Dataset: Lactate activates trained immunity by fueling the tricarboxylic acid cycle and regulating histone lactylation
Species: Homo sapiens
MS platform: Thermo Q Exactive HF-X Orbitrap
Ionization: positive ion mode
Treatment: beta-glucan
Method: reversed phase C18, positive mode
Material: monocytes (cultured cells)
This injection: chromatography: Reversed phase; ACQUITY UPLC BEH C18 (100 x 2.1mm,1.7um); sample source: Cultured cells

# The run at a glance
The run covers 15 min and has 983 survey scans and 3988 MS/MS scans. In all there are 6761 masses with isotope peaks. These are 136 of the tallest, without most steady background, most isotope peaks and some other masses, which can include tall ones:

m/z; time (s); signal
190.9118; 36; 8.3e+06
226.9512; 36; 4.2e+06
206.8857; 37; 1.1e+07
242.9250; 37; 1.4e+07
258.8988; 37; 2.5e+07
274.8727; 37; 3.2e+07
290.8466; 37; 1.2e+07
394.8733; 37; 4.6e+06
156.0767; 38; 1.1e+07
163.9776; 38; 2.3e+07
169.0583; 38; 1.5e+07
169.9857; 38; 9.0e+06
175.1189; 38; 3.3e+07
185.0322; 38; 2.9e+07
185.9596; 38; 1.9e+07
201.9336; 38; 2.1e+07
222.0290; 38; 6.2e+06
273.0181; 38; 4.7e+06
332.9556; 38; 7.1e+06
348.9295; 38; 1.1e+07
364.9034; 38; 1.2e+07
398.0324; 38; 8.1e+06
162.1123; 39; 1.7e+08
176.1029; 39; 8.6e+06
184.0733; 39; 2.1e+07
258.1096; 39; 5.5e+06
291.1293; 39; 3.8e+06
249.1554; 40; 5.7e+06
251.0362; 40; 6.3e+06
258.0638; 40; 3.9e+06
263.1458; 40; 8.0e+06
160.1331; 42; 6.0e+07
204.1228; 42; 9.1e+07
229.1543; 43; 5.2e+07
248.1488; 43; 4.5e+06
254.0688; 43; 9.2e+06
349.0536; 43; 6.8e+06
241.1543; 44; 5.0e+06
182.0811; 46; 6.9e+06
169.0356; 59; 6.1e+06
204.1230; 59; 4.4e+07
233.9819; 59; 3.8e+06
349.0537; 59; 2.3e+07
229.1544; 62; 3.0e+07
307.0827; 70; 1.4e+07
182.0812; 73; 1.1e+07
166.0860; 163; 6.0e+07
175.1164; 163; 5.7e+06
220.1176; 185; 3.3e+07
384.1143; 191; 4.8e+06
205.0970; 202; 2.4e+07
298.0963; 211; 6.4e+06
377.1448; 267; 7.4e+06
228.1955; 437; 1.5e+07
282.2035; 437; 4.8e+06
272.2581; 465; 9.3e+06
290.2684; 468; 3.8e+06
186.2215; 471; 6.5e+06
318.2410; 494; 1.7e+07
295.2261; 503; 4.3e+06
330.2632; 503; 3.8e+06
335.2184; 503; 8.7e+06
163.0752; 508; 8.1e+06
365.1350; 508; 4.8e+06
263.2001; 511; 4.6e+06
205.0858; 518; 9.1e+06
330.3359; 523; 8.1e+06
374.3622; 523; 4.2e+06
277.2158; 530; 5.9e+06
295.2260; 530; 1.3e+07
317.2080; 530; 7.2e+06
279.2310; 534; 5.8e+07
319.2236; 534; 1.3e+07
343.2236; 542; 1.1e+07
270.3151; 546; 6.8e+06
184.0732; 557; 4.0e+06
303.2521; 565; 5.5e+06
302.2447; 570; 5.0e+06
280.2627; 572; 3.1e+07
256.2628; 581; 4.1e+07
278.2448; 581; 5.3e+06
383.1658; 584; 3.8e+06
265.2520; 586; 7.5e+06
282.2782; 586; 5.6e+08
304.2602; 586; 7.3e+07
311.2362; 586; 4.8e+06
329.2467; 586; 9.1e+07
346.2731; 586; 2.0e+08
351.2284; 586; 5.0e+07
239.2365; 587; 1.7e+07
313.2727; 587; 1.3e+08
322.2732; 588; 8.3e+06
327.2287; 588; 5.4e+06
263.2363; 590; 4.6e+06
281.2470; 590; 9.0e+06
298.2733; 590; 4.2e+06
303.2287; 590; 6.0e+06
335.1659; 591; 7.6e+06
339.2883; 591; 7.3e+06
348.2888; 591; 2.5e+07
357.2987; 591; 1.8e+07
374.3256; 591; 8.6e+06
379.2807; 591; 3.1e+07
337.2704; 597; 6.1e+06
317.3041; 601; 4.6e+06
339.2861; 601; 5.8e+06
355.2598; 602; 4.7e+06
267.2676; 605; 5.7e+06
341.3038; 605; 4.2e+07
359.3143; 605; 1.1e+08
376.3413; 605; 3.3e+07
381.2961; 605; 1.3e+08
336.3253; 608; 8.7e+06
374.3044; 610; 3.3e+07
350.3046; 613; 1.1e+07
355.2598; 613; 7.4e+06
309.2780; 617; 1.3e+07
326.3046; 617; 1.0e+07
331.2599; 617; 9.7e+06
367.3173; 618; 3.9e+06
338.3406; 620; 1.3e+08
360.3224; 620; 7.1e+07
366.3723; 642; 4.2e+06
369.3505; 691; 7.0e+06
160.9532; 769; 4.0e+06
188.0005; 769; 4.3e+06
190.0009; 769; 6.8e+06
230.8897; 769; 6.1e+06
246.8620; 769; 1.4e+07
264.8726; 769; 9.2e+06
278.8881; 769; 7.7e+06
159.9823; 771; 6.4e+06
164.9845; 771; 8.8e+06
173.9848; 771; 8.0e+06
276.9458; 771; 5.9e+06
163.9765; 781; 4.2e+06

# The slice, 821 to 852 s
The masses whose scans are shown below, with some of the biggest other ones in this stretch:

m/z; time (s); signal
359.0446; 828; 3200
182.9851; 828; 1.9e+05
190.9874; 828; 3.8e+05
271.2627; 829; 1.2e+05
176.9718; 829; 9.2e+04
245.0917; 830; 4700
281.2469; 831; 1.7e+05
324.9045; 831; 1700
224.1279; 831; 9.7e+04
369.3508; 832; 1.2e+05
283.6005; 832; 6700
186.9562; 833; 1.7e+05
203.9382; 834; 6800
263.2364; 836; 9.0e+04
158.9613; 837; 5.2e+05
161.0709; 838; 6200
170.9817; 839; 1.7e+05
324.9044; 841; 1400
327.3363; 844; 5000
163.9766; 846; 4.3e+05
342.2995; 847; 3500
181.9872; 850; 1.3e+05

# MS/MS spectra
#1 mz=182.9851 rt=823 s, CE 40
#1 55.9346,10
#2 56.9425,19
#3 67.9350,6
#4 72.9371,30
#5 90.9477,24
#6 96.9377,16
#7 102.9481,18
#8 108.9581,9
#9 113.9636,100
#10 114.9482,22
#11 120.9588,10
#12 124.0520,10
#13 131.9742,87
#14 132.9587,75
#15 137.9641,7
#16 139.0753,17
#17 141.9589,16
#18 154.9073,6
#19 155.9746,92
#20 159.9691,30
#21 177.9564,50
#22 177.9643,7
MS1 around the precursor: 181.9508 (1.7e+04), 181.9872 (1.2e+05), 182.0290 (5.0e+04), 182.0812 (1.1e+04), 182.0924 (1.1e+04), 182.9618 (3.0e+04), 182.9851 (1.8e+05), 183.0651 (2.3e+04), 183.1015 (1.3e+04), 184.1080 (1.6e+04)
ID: Likely inorganic or metal-containing ion.

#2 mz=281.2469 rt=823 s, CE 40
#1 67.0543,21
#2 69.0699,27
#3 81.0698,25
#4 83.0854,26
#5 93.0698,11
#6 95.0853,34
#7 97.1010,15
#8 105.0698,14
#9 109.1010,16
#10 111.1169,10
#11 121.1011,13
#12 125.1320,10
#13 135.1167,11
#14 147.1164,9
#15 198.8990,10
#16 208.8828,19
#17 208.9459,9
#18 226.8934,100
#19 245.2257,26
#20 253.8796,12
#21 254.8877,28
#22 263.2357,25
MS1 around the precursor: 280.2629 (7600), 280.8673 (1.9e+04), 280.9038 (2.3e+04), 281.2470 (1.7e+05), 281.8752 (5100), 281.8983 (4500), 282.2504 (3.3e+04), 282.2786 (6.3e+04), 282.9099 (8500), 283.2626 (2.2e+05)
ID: Ion formula C18H33O2+; adduct and structure open.
Peak assignments:
  67.0543 C5H7+
  69.0699 C5H9+
  81.0698 C6H9+
  83.0854 C6H11+
  93.0698 C7H9+
  95.0853 C7H11+
  97.1010 C7H13+
  105.0698 C8H9+
  109.1010 C8H13+
  111.1169 C8H15+
  121.1011 C9H13+
  125.1320 C9H17+
  135.1167 C10H15+
  147.1164 C11H15+
  245.2257 C18H29+
  263.2357 C18H31O+

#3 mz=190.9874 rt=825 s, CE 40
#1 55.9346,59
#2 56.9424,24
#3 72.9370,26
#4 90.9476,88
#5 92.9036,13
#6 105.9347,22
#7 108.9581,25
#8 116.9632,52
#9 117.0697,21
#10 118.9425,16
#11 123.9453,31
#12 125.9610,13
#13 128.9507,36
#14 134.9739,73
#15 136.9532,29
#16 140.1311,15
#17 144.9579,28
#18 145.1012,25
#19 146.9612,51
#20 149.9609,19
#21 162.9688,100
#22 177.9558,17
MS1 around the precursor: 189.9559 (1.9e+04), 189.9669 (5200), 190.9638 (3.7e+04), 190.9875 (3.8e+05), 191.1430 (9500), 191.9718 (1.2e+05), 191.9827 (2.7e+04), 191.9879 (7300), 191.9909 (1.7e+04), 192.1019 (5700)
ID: Likely inorganic or metal-containing ion.

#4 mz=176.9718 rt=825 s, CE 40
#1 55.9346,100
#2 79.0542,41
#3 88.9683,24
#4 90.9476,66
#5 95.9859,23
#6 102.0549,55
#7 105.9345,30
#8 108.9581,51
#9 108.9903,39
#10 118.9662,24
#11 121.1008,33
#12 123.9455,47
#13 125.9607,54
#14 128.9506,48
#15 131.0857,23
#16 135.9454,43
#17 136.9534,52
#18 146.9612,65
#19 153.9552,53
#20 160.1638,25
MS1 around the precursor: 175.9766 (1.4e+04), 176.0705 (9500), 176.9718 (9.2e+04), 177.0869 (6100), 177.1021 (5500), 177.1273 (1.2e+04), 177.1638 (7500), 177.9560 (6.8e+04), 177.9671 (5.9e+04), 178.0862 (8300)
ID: Likely inorganic or metal-containing ion.

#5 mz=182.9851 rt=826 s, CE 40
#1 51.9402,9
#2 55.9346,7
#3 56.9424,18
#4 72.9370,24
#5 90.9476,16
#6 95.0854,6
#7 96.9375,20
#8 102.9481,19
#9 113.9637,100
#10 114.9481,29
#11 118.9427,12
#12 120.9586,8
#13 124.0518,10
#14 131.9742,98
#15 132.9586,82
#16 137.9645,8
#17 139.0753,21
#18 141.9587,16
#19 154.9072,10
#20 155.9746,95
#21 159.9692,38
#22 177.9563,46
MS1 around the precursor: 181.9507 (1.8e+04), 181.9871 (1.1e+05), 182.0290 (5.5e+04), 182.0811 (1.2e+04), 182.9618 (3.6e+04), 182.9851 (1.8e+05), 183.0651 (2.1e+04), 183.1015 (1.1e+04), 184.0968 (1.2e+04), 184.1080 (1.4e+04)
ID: Likely inorganic or metal-containing ion.

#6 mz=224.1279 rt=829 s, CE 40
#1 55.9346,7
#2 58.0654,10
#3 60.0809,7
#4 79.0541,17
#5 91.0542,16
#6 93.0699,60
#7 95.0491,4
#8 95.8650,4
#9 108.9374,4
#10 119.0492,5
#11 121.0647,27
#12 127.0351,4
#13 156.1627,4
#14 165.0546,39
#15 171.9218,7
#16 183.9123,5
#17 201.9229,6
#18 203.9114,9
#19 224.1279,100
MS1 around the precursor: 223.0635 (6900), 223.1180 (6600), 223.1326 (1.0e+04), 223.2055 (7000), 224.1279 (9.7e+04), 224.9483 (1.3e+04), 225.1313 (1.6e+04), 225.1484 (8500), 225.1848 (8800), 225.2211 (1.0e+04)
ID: Ion formula C12H18NO3+; adduct and structure open.
Structure candidates for C12H18NO3 [M]+, most likely first:
  tyrosine betaine, C[N+](C)(C)C(Cc1ccc(O)cc1)C(=O)O 10%
  C[N+](C)(C)CC(OC(=O)O)c1ccccc1 (in silico) 5%
  none of these 85%
Peak assignments:
  58.0654 C3H8N+
  60.0809 C3H10N+
  79.0541 C6H7+
  91.0542 C7H7+
  93.0699 C7H9+
  95.0491 C6H7O+
  119.0492 C8H7O+
  121.0647 C8H9O+
  165.0546 C9H9O3+
  224.1279 C12H18NO3+ (precursor)

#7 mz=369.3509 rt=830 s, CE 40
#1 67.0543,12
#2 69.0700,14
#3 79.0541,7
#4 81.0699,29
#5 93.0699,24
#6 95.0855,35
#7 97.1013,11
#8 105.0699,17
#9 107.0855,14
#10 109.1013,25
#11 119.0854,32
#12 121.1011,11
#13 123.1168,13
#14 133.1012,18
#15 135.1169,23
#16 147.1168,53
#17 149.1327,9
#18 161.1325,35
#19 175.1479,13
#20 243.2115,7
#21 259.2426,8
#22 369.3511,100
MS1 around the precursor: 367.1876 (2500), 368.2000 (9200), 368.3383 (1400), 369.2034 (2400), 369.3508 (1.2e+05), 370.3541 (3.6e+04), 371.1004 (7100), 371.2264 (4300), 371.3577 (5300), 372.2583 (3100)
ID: Ion formula C27H45+; adduct and structure open. Likely class: Steroids and steroid derivatives.
Peak assignments:
  67.0543 C5H7+
  69.0700 C5H9+
  79.0541 C6H7+
  81.0699 C6H9+
  93.0699 C7H9+
  95.0855 C7H11+
  97.1013 C7H13+
  105.0699 C8H9+
  107.0855 C8H11+
  109.1013 C8H13+
  119.0854 C9H11+
  121.1011 C9H13+
  123.1168 C9H15+
  133.1012 C10H13+
  135.1169 C10H15+
  147.1168 C11H15+
  149.1327 C11H17+
  161.1325 C12H17+
  175.1479 C13H19+
  243.2115 C18H27+
  259.2426 C19H31+
  369.3511 C27H45+ (precursor)

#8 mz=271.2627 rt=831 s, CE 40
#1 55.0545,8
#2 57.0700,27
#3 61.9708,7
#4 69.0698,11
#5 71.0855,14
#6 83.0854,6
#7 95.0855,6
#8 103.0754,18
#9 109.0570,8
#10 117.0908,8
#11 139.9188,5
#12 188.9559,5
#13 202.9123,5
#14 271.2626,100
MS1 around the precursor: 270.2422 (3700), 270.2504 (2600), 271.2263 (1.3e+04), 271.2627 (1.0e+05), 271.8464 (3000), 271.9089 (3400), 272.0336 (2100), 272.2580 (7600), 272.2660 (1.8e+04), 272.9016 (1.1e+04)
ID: C17H35O2+; most likely C17H34O2 as [M+H]+. No structure assigned. Likely class: Fatty Acyls.
Peak assignments:
  55.0545 C4H7+
  57.0700 C4H9+
  69.0698 C5H9+
  71.0855 C5H11+
  83.0854 C6H11+
  95.0855 C7H11+
  103.0754 C5H11O2+
  117.0908 C6H13O2+
  271.2626 C17H35O2+ (precursor)

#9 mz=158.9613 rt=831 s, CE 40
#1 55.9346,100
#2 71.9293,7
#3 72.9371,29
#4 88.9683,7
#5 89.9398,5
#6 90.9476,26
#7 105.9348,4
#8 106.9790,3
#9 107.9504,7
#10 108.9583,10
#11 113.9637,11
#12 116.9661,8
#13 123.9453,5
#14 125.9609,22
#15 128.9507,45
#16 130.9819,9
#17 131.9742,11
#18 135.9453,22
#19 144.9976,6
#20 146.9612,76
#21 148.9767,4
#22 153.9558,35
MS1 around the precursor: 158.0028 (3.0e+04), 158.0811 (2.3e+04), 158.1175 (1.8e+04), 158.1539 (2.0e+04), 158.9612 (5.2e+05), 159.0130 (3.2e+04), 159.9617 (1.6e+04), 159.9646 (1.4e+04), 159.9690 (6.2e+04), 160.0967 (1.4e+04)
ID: Likely salt cluster ion.

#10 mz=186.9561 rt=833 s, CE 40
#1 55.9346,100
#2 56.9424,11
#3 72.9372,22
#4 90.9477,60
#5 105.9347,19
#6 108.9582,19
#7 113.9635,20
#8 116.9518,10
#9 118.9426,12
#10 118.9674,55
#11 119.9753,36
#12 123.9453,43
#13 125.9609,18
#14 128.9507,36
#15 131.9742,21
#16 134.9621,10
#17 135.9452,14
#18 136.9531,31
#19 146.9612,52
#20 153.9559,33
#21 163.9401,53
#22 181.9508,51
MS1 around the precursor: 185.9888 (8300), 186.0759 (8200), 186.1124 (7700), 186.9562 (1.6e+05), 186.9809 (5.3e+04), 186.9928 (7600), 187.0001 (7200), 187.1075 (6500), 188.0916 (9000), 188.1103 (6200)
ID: Likely inorganic or metal-containing ion.

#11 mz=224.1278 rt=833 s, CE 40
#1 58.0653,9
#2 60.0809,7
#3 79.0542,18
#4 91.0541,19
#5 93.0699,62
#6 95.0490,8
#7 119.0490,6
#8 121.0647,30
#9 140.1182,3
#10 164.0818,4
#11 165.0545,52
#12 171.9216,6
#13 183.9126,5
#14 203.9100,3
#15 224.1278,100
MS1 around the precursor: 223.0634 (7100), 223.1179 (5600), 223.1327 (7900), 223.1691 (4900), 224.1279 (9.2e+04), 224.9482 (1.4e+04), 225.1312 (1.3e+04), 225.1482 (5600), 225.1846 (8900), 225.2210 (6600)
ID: Ion formula C12H18NO3+; adduct and structure open.
Structure candidates for C12H18NO3 [M]+, most likely first:
  tyrosine betaine, C[N+](C)(C)C(Cc1ccc(O)cc1)C(=O)O 10%
  C[N+](C)(C)CC(OC(=O)O)c1ccccc1 (in silico) 5%
  none of these 85%
Peak assignments:
  58.0653 C3H8N+
  60.0809 C3H10N+
  79.0542 C6H7+
  91.0541 C7H7+
  93.0699 C7H9+
  95.0490 C6H7O+
  119.0490 C8H7O+
  121.0647 C8H9O+
  165.0545 C9H9O3+
  224.1278 C12H18NO3+ (precursor)

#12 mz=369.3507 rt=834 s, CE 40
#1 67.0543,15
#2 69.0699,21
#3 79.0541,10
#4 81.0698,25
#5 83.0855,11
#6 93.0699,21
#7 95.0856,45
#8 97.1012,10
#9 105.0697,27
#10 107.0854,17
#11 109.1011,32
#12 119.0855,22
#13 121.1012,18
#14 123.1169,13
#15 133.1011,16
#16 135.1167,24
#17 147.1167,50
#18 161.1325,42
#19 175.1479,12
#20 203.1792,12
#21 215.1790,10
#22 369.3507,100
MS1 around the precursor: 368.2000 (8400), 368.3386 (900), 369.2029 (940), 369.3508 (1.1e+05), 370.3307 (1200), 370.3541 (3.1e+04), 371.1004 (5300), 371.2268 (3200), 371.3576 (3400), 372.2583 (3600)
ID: Ion formula C27H45+; adduct and structure open. Likely class: Steroids and steroid derivatives.
Peak assignments:
  67.0543 C5H7+
  69.0699 C5H9+
  79.0541 C6H7+
  81.0698 C6H9+
  83.0855 C6H11+
  93.0699 C7H9+
  95.0856 C7H11+
  97.1012 C7H13+
  105.0697 C8H9+
  107.0854 C8H11+
  109.1011 C8H13+
  119.0855 C9H11+
  121.1012 C9H13+
  123.1169 C9H15+
  133.1011 C10H13+
  135.1167 C10H15+
  147.1167 C11H15+
  161.1325 C12H17+
  175.1479 C13H19+
  203.1792 C15H23+
  215.1790 C16H23+
  369.3507 C27H45+ (precursor)

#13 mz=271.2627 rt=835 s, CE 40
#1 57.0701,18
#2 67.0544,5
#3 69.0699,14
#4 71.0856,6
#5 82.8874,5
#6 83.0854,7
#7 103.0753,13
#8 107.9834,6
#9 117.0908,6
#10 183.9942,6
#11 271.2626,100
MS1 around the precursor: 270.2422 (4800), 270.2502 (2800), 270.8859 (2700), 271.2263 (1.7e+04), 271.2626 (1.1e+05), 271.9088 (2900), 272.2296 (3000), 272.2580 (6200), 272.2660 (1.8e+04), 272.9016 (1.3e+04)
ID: C17H35O2+; most likely C17H34O2 as [M+H]+. No structure assigned. Likely class: Fatty Acyls.
Peak assignments:
  57.0701 C4H9+
  67.0544 C5H7+
  69.0699 C5H9+
  71.0856 C5H11+
  83.0854 C6H11+
  103.0753 C5H11O2+
  117.0908 C6H13O2+
  271.2626 C17H35O2+ (precursor)

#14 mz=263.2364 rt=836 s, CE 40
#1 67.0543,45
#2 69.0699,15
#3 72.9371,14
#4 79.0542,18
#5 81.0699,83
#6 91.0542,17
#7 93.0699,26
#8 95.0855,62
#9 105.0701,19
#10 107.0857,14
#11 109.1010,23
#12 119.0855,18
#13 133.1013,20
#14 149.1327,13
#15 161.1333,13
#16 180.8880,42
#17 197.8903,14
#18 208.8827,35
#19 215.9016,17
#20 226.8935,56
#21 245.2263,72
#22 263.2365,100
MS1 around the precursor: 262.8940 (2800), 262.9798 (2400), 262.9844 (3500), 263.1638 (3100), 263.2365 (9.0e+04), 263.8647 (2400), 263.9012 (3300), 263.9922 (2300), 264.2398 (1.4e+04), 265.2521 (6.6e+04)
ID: Ion formula C18H31O+; adduct and structure open.
Peak assignments:
  67.0543 C5H7+
  69.0699 C5H9+
  79.0542 C6H7+
  81.0699 C6H9+
  91.0542 C7H7+
  93.0699 C7H9+
  95.0855 C7H11+
  105.0701 C8H9+
  107.0857 C8H11+
  109.1010 C8H13+
  119.0855 C9H11+
  133.1013 C10H13+
  149.1327 C11H17+
  161.1333 C12H17+
  245.2263 C18H29+
  263.2365 C18H31O+ (precursor)

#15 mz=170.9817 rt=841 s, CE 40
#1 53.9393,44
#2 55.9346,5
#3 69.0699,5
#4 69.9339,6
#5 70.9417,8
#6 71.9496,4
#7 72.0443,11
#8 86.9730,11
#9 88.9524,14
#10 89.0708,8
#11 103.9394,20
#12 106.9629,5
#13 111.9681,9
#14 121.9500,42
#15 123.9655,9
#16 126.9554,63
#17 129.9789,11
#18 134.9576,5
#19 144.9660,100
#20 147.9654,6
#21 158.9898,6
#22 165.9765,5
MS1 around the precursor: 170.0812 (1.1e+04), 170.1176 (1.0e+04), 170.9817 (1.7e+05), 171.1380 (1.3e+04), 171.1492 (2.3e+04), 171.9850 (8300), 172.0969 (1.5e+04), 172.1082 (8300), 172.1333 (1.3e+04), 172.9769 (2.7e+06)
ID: Likely inorganic or metal-containing ion.

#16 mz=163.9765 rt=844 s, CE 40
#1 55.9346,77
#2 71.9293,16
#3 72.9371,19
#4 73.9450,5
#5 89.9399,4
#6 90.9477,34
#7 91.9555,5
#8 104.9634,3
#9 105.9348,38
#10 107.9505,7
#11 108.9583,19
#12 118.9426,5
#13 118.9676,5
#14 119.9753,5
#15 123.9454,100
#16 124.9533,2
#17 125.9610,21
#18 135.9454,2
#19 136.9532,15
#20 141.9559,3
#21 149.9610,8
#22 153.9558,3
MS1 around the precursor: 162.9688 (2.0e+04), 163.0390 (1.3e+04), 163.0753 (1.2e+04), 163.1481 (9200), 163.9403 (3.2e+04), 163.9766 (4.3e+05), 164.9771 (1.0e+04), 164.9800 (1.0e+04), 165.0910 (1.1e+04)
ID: Likely inorganic or metal-containing ion.

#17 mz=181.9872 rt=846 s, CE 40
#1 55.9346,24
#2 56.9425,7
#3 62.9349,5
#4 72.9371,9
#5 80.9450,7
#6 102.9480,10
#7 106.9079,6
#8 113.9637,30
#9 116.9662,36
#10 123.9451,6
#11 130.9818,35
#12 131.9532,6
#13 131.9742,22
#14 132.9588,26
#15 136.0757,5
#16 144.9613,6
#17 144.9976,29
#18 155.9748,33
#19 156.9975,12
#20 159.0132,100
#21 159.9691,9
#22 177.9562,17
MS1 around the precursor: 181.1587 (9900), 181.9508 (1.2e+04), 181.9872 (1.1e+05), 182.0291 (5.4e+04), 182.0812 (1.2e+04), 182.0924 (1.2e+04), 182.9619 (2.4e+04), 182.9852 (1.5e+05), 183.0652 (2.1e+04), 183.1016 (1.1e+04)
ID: Likely inorganic or metal-containing ion. The spectrum may be mixed.

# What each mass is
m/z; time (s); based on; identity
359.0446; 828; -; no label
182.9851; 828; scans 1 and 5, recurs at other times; probably an inorganic or metal-containing ion (perhaps background, or a peak's tail)
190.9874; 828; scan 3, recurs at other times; probably an inorganic or metal-containing ion (perhaps background, or a peak's tail)
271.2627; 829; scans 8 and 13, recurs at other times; probably C17H34O2 [M+H]+ (perhaps background, or a peak's tail)
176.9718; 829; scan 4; probably an inorganic or metal-containing ion
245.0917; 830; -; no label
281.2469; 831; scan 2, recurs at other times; C18H33O2+ (perhaps background, or a peak's tail)
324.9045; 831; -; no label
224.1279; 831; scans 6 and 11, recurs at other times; C12H18NO3+ (perhaps background, or a peak's tail)
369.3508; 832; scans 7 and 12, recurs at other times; C27H45+ (perhaps background, or a peak's tail)
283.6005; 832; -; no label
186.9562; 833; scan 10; probably an inorganic or metal-containing ion
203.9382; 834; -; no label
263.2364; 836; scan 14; C18H31O+
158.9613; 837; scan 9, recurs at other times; probably a salt cluster ion (perhaps background, or a peak's tail)
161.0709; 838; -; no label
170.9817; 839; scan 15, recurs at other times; probably an inorganic or metal-containing ion (perhaps background, or a peak's tail)
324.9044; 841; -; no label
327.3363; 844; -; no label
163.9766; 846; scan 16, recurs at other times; probably an inorganic or metal-containing ion (perhaps background, or a peak's tail)
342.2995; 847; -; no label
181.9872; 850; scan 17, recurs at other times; probably an inorganic or metal-containing ion (perhaps background, or a peak's tail)